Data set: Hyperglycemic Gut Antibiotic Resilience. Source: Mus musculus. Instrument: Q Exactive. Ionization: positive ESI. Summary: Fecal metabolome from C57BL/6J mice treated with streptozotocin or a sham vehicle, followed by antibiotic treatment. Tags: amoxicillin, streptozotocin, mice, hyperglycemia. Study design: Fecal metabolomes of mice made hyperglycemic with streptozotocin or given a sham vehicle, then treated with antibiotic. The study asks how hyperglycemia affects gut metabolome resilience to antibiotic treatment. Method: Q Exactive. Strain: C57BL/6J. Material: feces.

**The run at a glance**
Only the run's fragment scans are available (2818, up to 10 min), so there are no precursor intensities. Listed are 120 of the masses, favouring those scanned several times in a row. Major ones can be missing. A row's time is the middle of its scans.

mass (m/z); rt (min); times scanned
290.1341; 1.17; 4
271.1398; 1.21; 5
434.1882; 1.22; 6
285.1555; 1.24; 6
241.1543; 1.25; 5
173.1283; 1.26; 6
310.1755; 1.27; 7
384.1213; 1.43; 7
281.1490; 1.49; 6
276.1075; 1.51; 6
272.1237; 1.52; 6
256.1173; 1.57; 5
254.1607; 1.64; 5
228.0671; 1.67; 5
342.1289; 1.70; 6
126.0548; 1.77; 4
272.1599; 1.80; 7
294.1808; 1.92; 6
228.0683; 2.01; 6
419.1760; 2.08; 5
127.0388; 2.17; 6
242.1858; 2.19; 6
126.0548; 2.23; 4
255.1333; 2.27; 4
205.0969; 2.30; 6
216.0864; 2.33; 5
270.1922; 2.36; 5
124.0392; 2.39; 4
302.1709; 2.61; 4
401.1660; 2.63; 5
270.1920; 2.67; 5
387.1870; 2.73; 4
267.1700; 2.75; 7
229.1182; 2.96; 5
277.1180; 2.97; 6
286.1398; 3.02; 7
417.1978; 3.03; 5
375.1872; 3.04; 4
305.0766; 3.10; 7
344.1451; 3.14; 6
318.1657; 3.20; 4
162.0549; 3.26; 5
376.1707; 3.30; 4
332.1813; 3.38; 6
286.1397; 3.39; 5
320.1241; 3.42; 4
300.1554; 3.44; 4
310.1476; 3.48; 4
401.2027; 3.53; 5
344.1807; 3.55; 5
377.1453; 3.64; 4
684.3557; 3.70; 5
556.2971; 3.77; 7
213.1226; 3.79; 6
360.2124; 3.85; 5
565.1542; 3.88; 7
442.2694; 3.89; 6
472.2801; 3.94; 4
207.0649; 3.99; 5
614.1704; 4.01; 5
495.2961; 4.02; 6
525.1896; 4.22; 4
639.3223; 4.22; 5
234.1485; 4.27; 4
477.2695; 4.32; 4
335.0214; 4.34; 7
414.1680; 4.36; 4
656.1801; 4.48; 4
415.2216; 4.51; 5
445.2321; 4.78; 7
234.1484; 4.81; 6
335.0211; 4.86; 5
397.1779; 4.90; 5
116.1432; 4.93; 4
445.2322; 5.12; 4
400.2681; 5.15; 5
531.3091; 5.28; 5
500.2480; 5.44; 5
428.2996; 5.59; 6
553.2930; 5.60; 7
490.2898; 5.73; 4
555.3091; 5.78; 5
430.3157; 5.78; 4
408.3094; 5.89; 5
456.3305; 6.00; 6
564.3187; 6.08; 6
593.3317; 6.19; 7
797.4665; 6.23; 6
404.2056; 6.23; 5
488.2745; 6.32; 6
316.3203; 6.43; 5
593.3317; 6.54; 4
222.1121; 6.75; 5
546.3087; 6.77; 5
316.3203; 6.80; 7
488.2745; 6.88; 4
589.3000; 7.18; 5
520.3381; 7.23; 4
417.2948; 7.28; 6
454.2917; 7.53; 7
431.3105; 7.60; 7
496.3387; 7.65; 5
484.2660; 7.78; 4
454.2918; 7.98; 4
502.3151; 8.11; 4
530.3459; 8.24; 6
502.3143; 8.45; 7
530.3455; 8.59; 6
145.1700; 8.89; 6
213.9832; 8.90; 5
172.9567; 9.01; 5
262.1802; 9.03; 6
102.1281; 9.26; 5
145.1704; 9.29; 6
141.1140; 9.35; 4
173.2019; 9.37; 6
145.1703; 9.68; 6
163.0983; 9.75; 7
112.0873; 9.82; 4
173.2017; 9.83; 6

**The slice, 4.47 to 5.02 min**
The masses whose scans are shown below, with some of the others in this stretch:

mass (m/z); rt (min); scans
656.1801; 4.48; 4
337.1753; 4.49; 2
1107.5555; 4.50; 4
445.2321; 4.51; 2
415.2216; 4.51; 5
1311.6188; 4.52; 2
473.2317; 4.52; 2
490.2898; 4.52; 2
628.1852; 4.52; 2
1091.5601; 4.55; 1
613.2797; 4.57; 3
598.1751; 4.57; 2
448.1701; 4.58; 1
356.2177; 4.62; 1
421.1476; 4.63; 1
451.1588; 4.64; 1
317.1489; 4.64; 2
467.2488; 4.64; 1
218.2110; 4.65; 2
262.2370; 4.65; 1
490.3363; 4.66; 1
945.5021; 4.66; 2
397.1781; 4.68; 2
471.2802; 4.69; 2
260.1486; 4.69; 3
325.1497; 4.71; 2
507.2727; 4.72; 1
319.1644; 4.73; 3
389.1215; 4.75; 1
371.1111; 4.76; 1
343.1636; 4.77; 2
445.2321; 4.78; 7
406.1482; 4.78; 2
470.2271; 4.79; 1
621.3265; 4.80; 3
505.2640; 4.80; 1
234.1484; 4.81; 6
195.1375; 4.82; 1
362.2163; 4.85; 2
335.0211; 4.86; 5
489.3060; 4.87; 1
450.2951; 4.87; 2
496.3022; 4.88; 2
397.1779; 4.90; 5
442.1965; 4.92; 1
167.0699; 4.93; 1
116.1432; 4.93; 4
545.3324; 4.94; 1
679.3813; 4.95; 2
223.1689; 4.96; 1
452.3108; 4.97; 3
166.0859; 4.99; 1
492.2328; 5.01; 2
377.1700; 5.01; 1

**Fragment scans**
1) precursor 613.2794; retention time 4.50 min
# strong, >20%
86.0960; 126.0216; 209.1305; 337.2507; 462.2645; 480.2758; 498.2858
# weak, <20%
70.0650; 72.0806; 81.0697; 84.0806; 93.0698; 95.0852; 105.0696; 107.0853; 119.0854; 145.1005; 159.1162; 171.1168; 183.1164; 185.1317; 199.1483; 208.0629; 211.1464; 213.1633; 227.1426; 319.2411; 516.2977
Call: [M+NH4]+ of C26H45NO10S2; a weak lead is 3-Sulfocholyltaurine, CC(CCC(=O)NCCS(=O)(=O)O)C1CCC2C3C(O)CC4CC(OS(=O)(=O)O)CCC4(C)C3CC(O)C12C or something close to it. Confidence 0.52. Likely class: Steroids and steroid derivatives.
Ranked candidates for C26H45NO10S2 [M+NH4]+: 3-Sulfocholyltaurine, CC(CCC(=O)NCCS(=O)(=O)O)C1CCC2C3C(O)CC4CC(OS(=O)(=O)O)CCC4(C)C3CC(O)C12C: 26%; CC(CCC(=O)NCCS(=O)(=O)O)C1CCC2C3C(OS(=O)(=O)O)CC4CC(O)CCC4(C)C3CC(O)C12C: 16%; not listed: 58%
Assigned peaks: 70.0650 C4H8N+; 72.0806 C4H10N+; 81.0697 C6H9+; 84.0806 C5H10N+; 86.0960 C5H12N+; 93.0698 C7H9+; 95.0852 C7H11+; 105.0696 C8H9+; 107.0853 C8H11+; 119.0854 C9H11+; 126.0216 C2H8NO3S+; 145.1005 C11H13+; 159.1162 C12H15+; 171.1168 C13H15+; 183.1164 C14H15+; 185.1317 C14H17+; 199.1483 C15H19+; 208.0629 C7H14NO4S+; 209.1305 C8H21N2O2S+; 213.1633 C16H21+; 227.1426 C16H19O+; 516.2977 C26H46NO7S+ (loss of H3NO3S)

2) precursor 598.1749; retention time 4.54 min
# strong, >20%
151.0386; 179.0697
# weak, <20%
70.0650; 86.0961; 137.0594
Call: Ion formula probably C26H32NO15+. Confidence 0.74.
Assigned peaks: 137.0594 C8H9O2+; 151.0386 C8H7O3+; 179.0697 C10H11O3+

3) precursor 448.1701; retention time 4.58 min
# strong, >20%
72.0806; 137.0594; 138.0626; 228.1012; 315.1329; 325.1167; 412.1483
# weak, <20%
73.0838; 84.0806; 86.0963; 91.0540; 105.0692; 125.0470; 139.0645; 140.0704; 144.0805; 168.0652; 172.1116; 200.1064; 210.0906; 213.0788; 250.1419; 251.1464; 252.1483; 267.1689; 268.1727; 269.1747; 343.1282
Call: Precursor loses 2 H2O to 412.1483. Formula candidates: C21H26N3O8+, score 0.90. The first would be C21H25N3O8 as [M+H]+. If C21H26N3O8+: assigned product ions: 412.1483 C21H22N3O6+, 343.1282 C18H19N2O5+, 325.1167 C18H17N2O4+, 315.1329 C17H19N2O4+, 252.1483 C16H18N3+, 228.1012 C14H14NO2+, 210.0906 C14H12NO+, 200.1064 C13H14NO+, 172.1116 C12H14N+, 168.0652 C8H10NO3+, 144.0805 C10H10N+, 140.0704 C7H10NO2+, 137.0594 C8H9O2+, 105.0692 C8H9+, 91.0540 C7H7+, 86.0963 C5H12N+, 84.0806 C5H10N+, 72.0806 C4H10N+.

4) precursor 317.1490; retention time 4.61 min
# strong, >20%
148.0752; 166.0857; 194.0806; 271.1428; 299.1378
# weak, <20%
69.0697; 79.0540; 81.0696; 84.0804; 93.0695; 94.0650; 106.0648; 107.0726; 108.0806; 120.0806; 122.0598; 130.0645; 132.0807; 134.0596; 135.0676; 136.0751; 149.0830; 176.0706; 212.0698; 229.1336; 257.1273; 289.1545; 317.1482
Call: Ion C17H21N2O4+, likely [M+H]+ of C17H20N2O4; structure open. Confidence 0.84.
Ranked candidates for C17H20N2O4 [M+H]+: Cc1c(C=O)[nH]c(Cc2[nH]c(C=O)c(C)c2CCC(=O)O)c1C (in silico): 13%; Cc1c(C=O)[nH]c(Cc2[nH]c(C=O)c(CCC(=O)O)c2C)c1C (in silico): 3%; not listed: 84%
Assigned peaks: 84.0804 C5H10N+; 93.0695 C7H9+; 106.0648 C7H8N+; 120.0806 C8H10N+; 132.0807 C9H10N+; 134.0596 C8H8NO+; 136.0751 C8H10NO+; 148.0752 C9H10NO+; 166.0857 C9H12NO2+; 176.0706 C10H10NO2+; 194.0806 C10H12NO3+; 229.1336 C14H17N2O+ (loss of C3H4O3); 257.1273 C15H17N2O2+ (loss of C2H4O2); 271.1428 C16H19N2O2+ (loss of CH2O2); 299.1378 C17H19N2O3+ (loss of H2O); 317.1482 C17H21N2O4+ precursor

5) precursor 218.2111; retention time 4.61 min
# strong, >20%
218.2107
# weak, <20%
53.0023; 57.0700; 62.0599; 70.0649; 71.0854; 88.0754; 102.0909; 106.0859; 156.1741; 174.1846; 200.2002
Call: Tentatively 2-[2-hydroxyethyl(octyl)amino]ethanol, CCCCCCCCN(CCO)CCO (C12H27NO2, [M+H]+). Confidence 0.60. Likely class: Organonitrogen compounds.
Ranked candidates: 2-[2-hydroxyethyl(octyl)amino]ethanol, CCCCCCCCN(CCO)CCO as [M+H]+: 60%; Dodecanoic acid, CCCCCCCCCCCC(=O)O as [M+NH4]+: 7%; not listed: 33%
Assigned peaks: 57.0700 C4H9+; 70.0649 C4H8N+; 71.0854 C5H11+; 88.0754 C4H10NO+; 102.0909 C5H12NO+; 106.0859 C4H12NO2+; 156.1741 C10H22N+ (loss of C2H6O2); 174.1846 C10H24NO+ (loss of C2H4O); 200.2002 C12H26NO+ (loss of H2O); 218.2107 C12H28NO2+ precursor

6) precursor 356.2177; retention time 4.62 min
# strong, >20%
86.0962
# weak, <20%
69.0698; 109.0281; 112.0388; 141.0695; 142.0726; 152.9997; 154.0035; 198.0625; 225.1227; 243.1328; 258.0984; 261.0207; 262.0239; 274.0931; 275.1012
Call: By mass alone: 86.0962 C5H12N+, 69.0698 C5H9+. Commonly read as 86.0962 (leucine or isoleucine immonium), though other structures fit.

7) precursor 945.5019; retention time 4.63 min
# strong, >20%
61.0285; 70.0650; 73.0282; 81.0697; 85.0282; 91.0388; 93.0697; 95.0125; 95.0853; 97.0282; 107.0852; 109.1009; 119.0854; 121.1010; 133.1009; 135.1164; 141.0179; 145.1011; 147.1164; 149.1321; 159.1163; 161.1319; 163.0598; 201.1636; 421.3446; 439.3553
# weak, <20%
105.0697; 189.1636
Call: By mass alone: 163.0598 C6H11O5+, 161.1319 C12H17+, 159.1163 C12H15+, 149.1321 C11H17+, 147.1164 C11H15+, 145.1011 C11H13+, 135.1164 C10H15+, 133.1009 C10H13+, 121.1010 C9H13+, 119.0854 C9H11+, 109.1009 C8H13+, 107.0852 C8H11+, 105.0697 C8H9+, 97.0282 C5H5O2+, 95.0853 C7H11+, 95.0125 C5H3O2+, 93.0697 C7H9+, 91.0388 C3H7O3+, 85.0282 C4H5O2+, 81.0697 C6H9+, 73.0282 C3H5O2+, 70.0650 C4H8N+, 61.0285 C2H5O2+. Commonly read as 163.0598 (hexose oxonium), 70.0650 (proline immonium), though other structures fit.

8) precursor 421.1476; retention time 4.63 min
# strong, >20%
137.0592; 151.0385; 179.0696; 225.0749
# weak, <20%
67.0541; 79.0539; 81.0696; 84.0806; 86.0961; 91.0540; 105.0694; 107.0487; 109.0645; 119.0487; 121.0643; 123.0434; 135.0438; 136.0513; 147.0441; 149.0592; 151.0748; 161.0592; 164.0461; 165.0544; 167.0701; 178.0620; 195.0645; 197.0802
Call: Composition C21H25O9+; not identified further. Confidence 0.99.
Assigned peaks: 91.0540 C7H7+; 119.0487 C8H7O+; 137.0592 C8H9O2+; 147.0441 C9H7O2+; 151.0385 C8H7O3+; 151.0748 C9H11O2+; 165.0544 C9H9O3+; 167.0701 C9H11O3+; 179.0696 C10H11O3+; 225.0749 C11H13O5+

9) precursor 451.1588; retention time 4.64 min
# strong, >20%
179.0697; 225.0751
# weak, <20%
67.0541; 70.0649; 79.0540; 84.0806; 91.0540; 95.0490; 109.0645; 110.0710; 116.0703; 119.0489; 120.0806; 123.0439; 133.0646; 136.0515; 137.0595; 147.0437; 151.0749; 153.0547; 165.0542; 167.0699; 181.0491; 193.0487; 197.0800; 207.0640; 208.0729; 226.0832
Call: Composition C22H27O10+; not identified further. Confidence 0.99.
Assigned peaks: 91.0540 C7H7+; 119.0489 C8H7O+; 137.0595 C8H9O2+; 147.0437 C9H7O2+; 151.0749 C9H11O2+; 165.0542 C9H9O3+; 179.0697 C10H11O3+; 181.0491 C9H9O4+; 197.0800 C10H13O4+; 225.0751 C11H13O5+

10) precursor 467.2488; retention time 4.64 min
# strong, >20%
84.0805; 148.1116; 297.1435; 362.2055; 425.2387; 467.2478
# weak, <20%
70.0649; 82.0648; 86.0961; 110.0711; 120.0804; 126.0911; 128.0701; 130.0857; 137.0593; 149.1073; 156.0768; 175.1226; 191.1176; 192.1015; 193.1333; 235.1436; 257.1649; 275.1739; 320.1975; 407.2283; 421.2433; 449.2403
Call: Ion C22H35N4O7+, likely [M+H]+ of C22H34N4O7; structure open. Confidence 0.74. Likely class: Carboxylic acids and derivatives.
Assigned peaks: 70.0649 C4H8N+; 82.0648 C5H8N+; 84.0805 C5H10N+; 86.0961 C5H12N+; 110.0711 C5H8N3+; 120.0804 C8H10N+; 126.0911 C7H12NO+; 128.0701 C6H10NO2+; 130.0857 C6H12NO2+; 137.0593 C8H9O2+; 148.1116 C10H14N+; 149.1073 C9H13N2+; 156.0768 C6H10N3O2+; 175.1226 C11H15N2+; 191.1176 C11H15N2O+; 192.1015 C11H14NO2+; 193.1333 C11H17N2O+; 235.1436 C13H19N2O2+; 257.1649 C16H21N2O+; 275.1739 C16H23N2O2+; 297.1435 C14H21N2O5+; 362.2055 C19H28N3O4+; 407.2283 C20H31N4O5+ (loss of C2H4O2); 421.2433 C21H33N4O5+ (loss of CH2O2); 425.2387 C20H33N4O6+ (loss of C2H2O); 467.2478 C22H35N4O7+ precursor

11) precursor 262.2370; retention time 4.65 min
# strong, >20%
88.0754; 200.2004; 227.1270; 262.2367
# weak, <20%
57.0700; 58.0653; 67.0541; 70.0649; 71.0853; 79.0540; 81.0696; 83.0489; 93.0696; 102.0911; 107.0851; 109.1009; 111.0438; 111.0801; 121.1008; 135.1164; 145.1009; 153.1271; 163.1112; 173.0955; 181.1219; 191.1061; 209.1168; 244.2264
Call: Tentatively 2-[2-(2-hydroxyethoxy)ethyl-octylamino]ethanol, CCCCCCCCN(CCO)CCOCCO (C14H31NO3, [M+H]+). Confidence 0.51.
Ranked candidates for C14H31NO3 [M+H]+: 2-[2-(2-hydroxyethoxy)ethyl-octylamino]ethanol, CCCCCCCCN(CCO)CCOCCO: 51%; not listed: 49%
Assigned peaks: 57.0700 C4H9+; 67.0541 C5H7+; 70.0649 C4H8N+; 71.0853 C5H11+; 79.0540 C6H7+; 81.0696 C6H9+; 83.0489 C5H7O+; 88.0754 C4H10NO+; 93.0696 C7H9+; 102.0911 C5H12NO+; 109.1009 C8H13+; 111.0801 C7H11O+; 121.1008 C9H13+; 135.1164 C10H15+; 200.2004 C12H26NO+ (loss of C2H6O2); 244.2264 C14H30NO2+ (loss of H2O); 262.2367 C14H32NO3+ precursor

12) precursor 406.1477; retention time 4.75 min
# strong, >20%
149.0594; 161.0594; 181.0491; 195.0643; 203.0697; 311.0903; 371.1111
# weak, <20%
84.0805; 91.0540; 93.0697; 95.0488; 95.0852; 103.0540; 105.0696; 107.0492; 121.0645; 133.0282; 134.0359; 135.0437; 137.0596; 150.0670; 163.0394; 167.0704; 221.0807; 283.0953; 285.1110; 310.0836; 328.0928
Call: Ion C20H24NO8+, likely [M+NH4]+ of C20H20O8; structure open. Confidence 0.96.
Assigned peaks: 91.0540 C7H7+; 93.0697 C7H9+; 95.0488 C6H7O+; 95.0852 C7H11+; 105.0696 C8H9+; 107.0492 C7H7O+; 121.0645 C8H9O+; 133.0282 C8H5O2+; 135.0437 C8H7O2+; 137.0596 C8H9O2+; 149.0594 C9H9O2+; 161.0594 C10H9O2+; 163.0394 C9H7O3+; 167.0704 C9H11O3+; 181.0491 C9H9O4+; 195.0643 C10H11O4+; 203.0697 C12H11O3+; 221.0807 C12H13O4+; 283.0953 C17H15O4+; 285.1110 C17H17O4+; 311.0903 C18H15O5+; 371.1111 C20H19O7+ (loss of H2O + NH3)

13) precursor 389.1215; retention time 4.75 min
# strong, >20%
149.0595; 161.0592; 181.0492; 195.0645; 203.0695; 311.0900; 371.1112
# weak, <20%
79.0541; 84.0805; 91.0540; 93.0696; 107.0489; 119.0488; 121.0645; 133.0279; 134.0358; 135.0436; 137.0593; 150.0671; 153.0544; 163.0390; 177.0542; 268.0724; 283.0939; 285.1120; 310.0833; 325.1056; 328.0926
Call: Appears at about the same time as scan 12, and together they fit one molecule, C20H20O8, as [M+NH4]+ there and [M+H]+ here. The ion is then C20H21O8+.
Assigned peaks: 79.0541 C6H7+; 91.0540 C7H7+; 93.0696 C7H9+; 107.0489 C7H7O+; 119.0488 C8H7O+; 121.0645 C8H9O+; 133.0279 C8H5O2+; 135.0436 C8H7O2+; 137.0593 C8H9O2+; 149.0595 C9H9O2+; 153.0544 C8H9O3+; 161.0592 C10H9O2+; 163.0390 C9H7O3+; 177.0542 C10H9O3+; 181.0492 C9H9O4+; 195.0645 C10H11O4+; 203.0695 C12H11O3+; 285.1120 C17H17O4+; 311.0900 C18H15O5+ (loss of C2H6O3); 325.1056 C19H17O5+ (loss of CH2O2 + H2O); 371.1112 C20H19O7+ (loss of H2O)

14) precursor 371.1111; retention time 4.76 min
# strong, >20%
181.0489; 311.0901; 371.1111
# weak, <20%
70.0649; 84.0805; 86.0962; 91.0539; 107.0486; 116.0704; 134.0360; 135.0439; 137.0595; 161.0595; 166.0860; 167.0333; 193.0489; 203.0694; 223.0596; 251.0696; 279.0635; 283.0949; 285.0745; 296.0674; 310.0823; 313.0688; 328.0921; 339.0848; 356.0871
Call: Comes out with scan 12, and the two masses fit one molecule, C20H20O8, as [M+NH4]+ there and [M+H-H2O]+ here. Going by this scan only: Precursor loses C2H4O2 to 311.0901. By mass alone: 116.0704 C5H10NO2+, 91.0539 C7H7+, 86.0962 C5H12N+, 84.0805 C5H10N+, 70.0649 C4H8N+. Commonly read as 86.0962 (leucine or isoleucine immonium), though other structures fit. Formula candidates: C12H23N2O9S+, score 0.12.

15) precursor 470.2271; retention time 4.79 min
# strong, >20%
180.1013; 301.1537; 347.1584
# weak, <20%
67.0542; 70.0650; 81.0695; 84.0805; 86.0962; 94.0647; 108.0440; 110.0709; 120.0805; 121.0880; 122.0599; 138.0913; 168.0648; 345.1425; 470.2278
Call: By mass alone: 138.0913 C8H12NO+, 122.0599 C7H8NO+, 120.0805 C8H10N+, 108.0440 C6H6NO+, 86.0962 C5H12N+, 84.0805 C5H10N+. Formula candidates: C25H32N3O6+, score 0.44.

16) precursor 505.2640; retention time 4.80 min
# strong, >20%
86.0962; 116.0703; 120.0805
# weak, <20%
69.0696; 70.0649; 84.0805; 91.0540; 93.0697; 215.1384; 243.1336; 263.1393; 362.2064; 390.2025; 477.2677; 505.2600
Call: Ion C25H37N4O7+, likely [M+H]+ of C25H36N4O7; structure open. Confidence 0.98. Likely class: Carboxylic acids and derivatives.
Assigned peaks: 70.0649 C4H8N+; 84.0805 C5H10N+; 86.0962 C5H12N+; 116.0703 C5H10NO2+; 120.0805 C8H10N+; 243.1336 C11H19N2O4+; 263.1393 C14H19N2O3+; 505.2600 C25H37N4O7+ precursor

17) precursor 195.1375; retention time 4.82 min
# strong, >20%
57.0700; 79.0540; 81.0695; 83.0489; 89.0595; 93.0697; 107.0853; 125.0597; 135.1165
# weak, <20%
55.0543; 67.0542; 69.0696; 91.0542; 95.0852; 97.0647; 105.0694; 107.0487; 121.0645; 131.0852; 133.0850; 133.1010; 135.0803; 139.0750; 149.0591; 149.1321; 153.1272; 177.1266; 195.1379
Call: Composition C12H19O2+; not identified further. Confidence 1.00.
Assigned peaks: 55.0543 C4H7+; 57.0700 C4H9+; 67.0542 C5H7+; 69.0696 C5H9+; 79.0540 C6H7+; 81.0695 C6H9+; 83.0489 C5H7O+; 91.0542 C7H7+; 93.0697 C7H9+; 95.0852 C7H11+; 97.0647 C6H9O+ (loss of C6H10O); 105.0694 C8H9+ (loss of C4H10O2); 107.0487 C7H7O+ (loss of C5H12O); 107.0853 C8H11+ (loss of C4H8O2); 121.0645 C8H9O+ (loss of C4H10O); 125.0597 C7H9O2+ (loss of C5H10); 131.0852 C10H11+; 133.1010 C10H13+ (loss of C2H6O2); 135.0803 C9H11O+ (loss of C3H8O); 135.1165 C10H15+ (loss of C2H4O2); 139.0750 C8H11O2+ (loss of C4H8); 149.1321 C11H17+ (loss of CH2O2); 153.1272 C10H17O+ (loss of C2H2O); 177.1266 C12H17O+ (loss of H2O); 195.1379 C12H19O2+ precursor

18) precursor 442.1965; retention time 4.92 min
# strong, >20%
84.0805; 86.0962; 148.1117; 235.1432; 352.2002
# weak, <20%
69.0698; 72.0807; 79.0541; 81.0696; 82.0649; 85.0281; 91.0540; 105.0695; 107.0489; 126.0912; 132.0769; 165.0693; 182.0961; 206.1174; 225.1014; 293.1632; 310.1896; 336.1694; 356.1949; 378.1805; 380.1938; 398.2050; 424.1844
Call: C23H28N3O6+ fits the precursor's mass; [M+H]+ of C23H27N3O6. Structure not assigned.
Assigned peaks: 69.0698 C5H9+; 82.0649 C5H8N+; 84.0805 C5H10N+; 85.0281 C4H5O2+; 86.0962 C5H12N+; 91.0540 C7H7+; 105.0695 C8H9+; 107.0489 C7H7O+; 126.0912 C7H12NO+; 132.0769 C4H10N3O2+; 148.1117 C10H14N+; 165.0693 C13H9+; 182.0961 C13H12N+; 206.1174 C12H16NO2+; 225.1014 C14H13N2O+; 235.1432 C13H19N2O2+; 293.1632 C19H21N2O+; 310.1896 C19H24N3O+; 336.1694 C20H22N3O2+; 352.2002 C21H26N3O2+ (loss of C2H2O4); 356.1949 C20H26N3O3+ (loss of C3H2O3); 398.2050 C22H28N3O4+ (loss of CO2); 424.1844 C23H26N3O5+ (loss of H2O)

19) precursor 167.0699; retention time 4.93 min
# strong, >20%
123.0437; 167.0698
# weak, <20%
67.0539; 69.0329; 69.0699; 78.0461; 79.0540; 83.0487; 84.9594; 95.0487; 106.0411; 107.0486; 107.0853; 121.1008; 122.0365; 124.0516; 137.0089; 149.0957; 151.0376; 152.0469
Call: Composition C9H11O3+; not identified further. Confidence 1.00.
Assigned peaks: 67.0539 C5H7+; 69.0329 C4H5O+ (loss of C5H6O2); 69.0699 C5H9+ (loss of C4H2O3); 78.0461 C6H6+•; 79.0540 C6H7+ (loss of C3H4O3); 83.0487 C5H7O+ (loss of C4H4O2); 95.0487 C6H7O+ (loss of C3H4O2); 106.0411 C7H6O+•; 107.0486 C7H7O+ (loss of C2H4O2); 123.0437 C7H7O2+ (loss of C2H4O); 124.0516 C7H8O2+•; 151.0376 C8H7O3+ (loss of CH4); 152.0469 C8H8O3+•; 167.0698 C9H11O3+ precursor

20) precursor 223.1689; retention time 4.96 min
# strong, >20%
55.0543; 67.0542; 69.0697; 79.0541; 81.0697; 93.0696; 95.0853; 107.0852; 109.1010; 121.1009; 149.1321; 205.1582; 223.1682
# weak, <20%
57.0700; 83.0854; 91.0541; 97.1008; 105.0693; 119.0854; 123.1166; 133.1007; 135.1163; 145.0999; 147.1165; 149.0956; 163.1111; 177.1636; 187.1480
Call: Composition C14H23O2+; not identified further. Confidence 1.00.
Assigned peaks: 55.0543 C4H7+; 57.0700 C4H9+; 67.0542 C5H7+; 69.0697 C5H9+; 79.0541 C6H7+; 81.0697 C6H9+; 83.0854 C6H11+; 91.0541 C7H7+; 93.0696 C7H9+; 95.0853 C7H11+; 97.1008 C7H13+; 105.0693 C8H9+; 107.0852 C8H11+; 109.1010 C8H13+; 119.0854 C9H11+; 121.1009 C9H13+; 123.1166 C9H15+; 133.1007 C10H13+ (loss of C4H10O2); 135.1163 C10H15+ (loss of C4H8O2); 145.0999 C11H13+; 147.1165 C11H15+ (loss of C3H8O2); 149.0956 C10H13O+ (loss of C4H10O); 149.1321 C11H17+ (loss of C3H6O2); 163.1111 C11H15O+ (loss of C3H8O); 177.1636 C13H21+ (loss of CH2O2); 187.1480 C14H19+ (loss of 2 H2O); 205.1582 C14H21O+ (loss of H2O); 223.1682 C14H23O2+ precursor

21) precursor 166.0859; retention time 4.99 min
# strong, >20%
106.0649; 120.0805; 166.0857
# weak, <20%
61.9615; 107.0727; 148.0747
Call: Ion C9H12NO2+, likely [M+H]+ of C9H11NO2; structure open. Confidence 0.98.
Ranked candidates for C9H11NO2 [M+H]+: 3-(3-aminophenyl)propanoic acid, Nc1cccc(CCC(=O)O)c1: 41%; 3-(4-Aminophenyl)propionic acid, Nc1ccc(CCC(=O)O)cc1: 4%; not listed: 55%
Assigned peaks: 106.0649 C7H8N+ (loss of C2H4O2); 107.0727 C7H9N+•; 120.0805 C8H10N+ (loss of CH2O2); 148.0747 C9H10NO+ (loss of H2O); 166.0857 C9H12NO2+ precursor

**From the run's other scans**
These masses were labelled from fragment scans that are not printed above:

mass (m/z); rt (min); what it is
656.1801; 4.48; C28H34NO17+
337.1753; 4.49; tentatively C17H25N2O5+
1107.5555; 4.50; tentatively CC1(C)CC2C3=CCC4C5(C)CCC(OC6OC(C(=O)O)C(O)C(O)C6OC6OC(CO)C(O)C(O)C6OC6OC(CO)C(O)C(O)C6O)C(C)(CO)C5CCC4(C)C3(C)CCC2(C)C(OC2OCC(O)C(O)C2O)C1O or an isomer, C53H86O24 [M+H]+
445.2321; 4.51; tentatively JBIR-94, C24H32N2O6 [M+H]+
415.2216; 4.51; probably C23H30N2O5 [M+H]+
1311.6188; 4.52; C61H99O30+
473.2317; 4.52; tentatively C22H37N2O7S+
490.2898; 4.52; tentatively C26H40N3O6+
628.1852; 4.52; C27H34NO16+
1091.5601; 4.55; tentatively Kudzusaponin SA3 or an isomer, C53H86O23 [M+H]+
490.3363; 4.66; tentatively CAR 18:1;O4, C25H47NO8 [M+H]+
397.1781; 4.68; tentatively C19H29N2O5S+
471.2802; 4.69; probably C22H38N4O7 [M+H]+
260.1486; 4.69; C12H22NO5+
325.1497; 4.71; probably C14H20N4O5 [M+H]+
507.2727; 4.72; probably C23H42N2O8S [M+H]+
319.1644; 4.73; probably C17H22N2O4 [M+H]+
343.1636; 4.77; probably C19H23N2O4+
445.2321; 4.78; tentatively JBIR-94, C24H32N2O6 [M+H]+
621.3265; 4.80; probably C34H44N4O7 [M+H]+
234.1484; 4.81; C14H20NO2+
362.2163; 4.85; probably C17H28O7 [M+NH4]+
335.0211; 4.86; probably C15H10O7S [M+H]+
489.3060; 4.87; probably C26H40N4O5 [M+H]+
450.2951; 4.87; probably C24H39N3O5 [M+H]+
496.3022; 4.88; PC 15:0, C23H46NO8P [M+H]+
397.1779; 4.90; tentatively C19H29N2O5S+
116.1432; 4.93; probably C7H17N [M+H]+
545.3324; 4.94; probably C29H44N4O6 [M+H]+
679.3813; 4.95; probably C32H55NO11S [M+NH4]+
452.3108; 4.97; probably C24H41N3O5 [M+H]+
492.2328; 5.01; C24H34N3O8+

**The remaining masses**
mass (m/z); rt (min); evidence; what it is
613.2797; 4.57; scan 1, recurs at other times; tentatively 3-Sulfocholyltaurine or an isomer, C26H45NO10S2 [M+NH4]+ (perhaps background, or a peak's tail)
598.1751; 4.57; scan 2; tentatively C26H32NO15+
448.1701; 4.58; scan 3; unassigned
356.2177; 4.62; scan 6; unassigned
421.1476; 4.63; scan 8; C21H25O9+
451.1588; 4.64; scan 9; C22H27O10+
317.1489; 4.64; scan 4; probably C17H20N2O4 [M+H]+
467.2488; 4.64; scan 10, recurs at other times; probably C22H34N4O7 [M+H]+ (perhaps background, or a peak's tail)
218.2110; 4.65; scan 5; tentatively 2-[2-hydroxyethyl(octyl)amino]ethanol, C12H27NO2 [M+H]+, usually a lab contaminant
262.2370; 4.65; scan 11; tentatively 2-[2-(2-hydroxyethoxy)ethyl-octylamino]ethanol, C14H31NO3 [M+H]+, usually a lab contaminant
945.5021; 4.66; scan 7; unassigned
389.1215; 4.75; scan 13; probably C20H20O8 [M+H]+
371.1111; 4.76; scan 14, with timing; probably [M+H-H2O]+ of the molecule that gives 389.1215 (C20H20O8)
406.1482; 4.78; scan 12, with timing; probably [M+NH4]+ of the molecule that gives 389.1215 (C20H20O8)
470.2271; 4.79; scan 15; unassigned
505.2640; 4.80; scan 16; probably C25H36N4O7 [M+H]+
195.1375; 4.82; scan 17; C12H19O2+
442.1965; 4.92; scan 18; probably C23H27N3O6 [M+H]+
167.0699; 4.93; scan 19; C9H11O3+
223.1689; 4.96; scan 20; C14H23O2+
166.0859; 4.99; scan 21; probably C9H11NO2 [M+H]+
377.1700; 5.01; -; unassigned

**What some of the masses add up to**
- At 4.75 min, 3 masses probably come from one molecule, C20H20O8: 389.1215 [M+H]+, 406.1482 [M+NH4]+ and 371.1111 [M+H-H2O]+.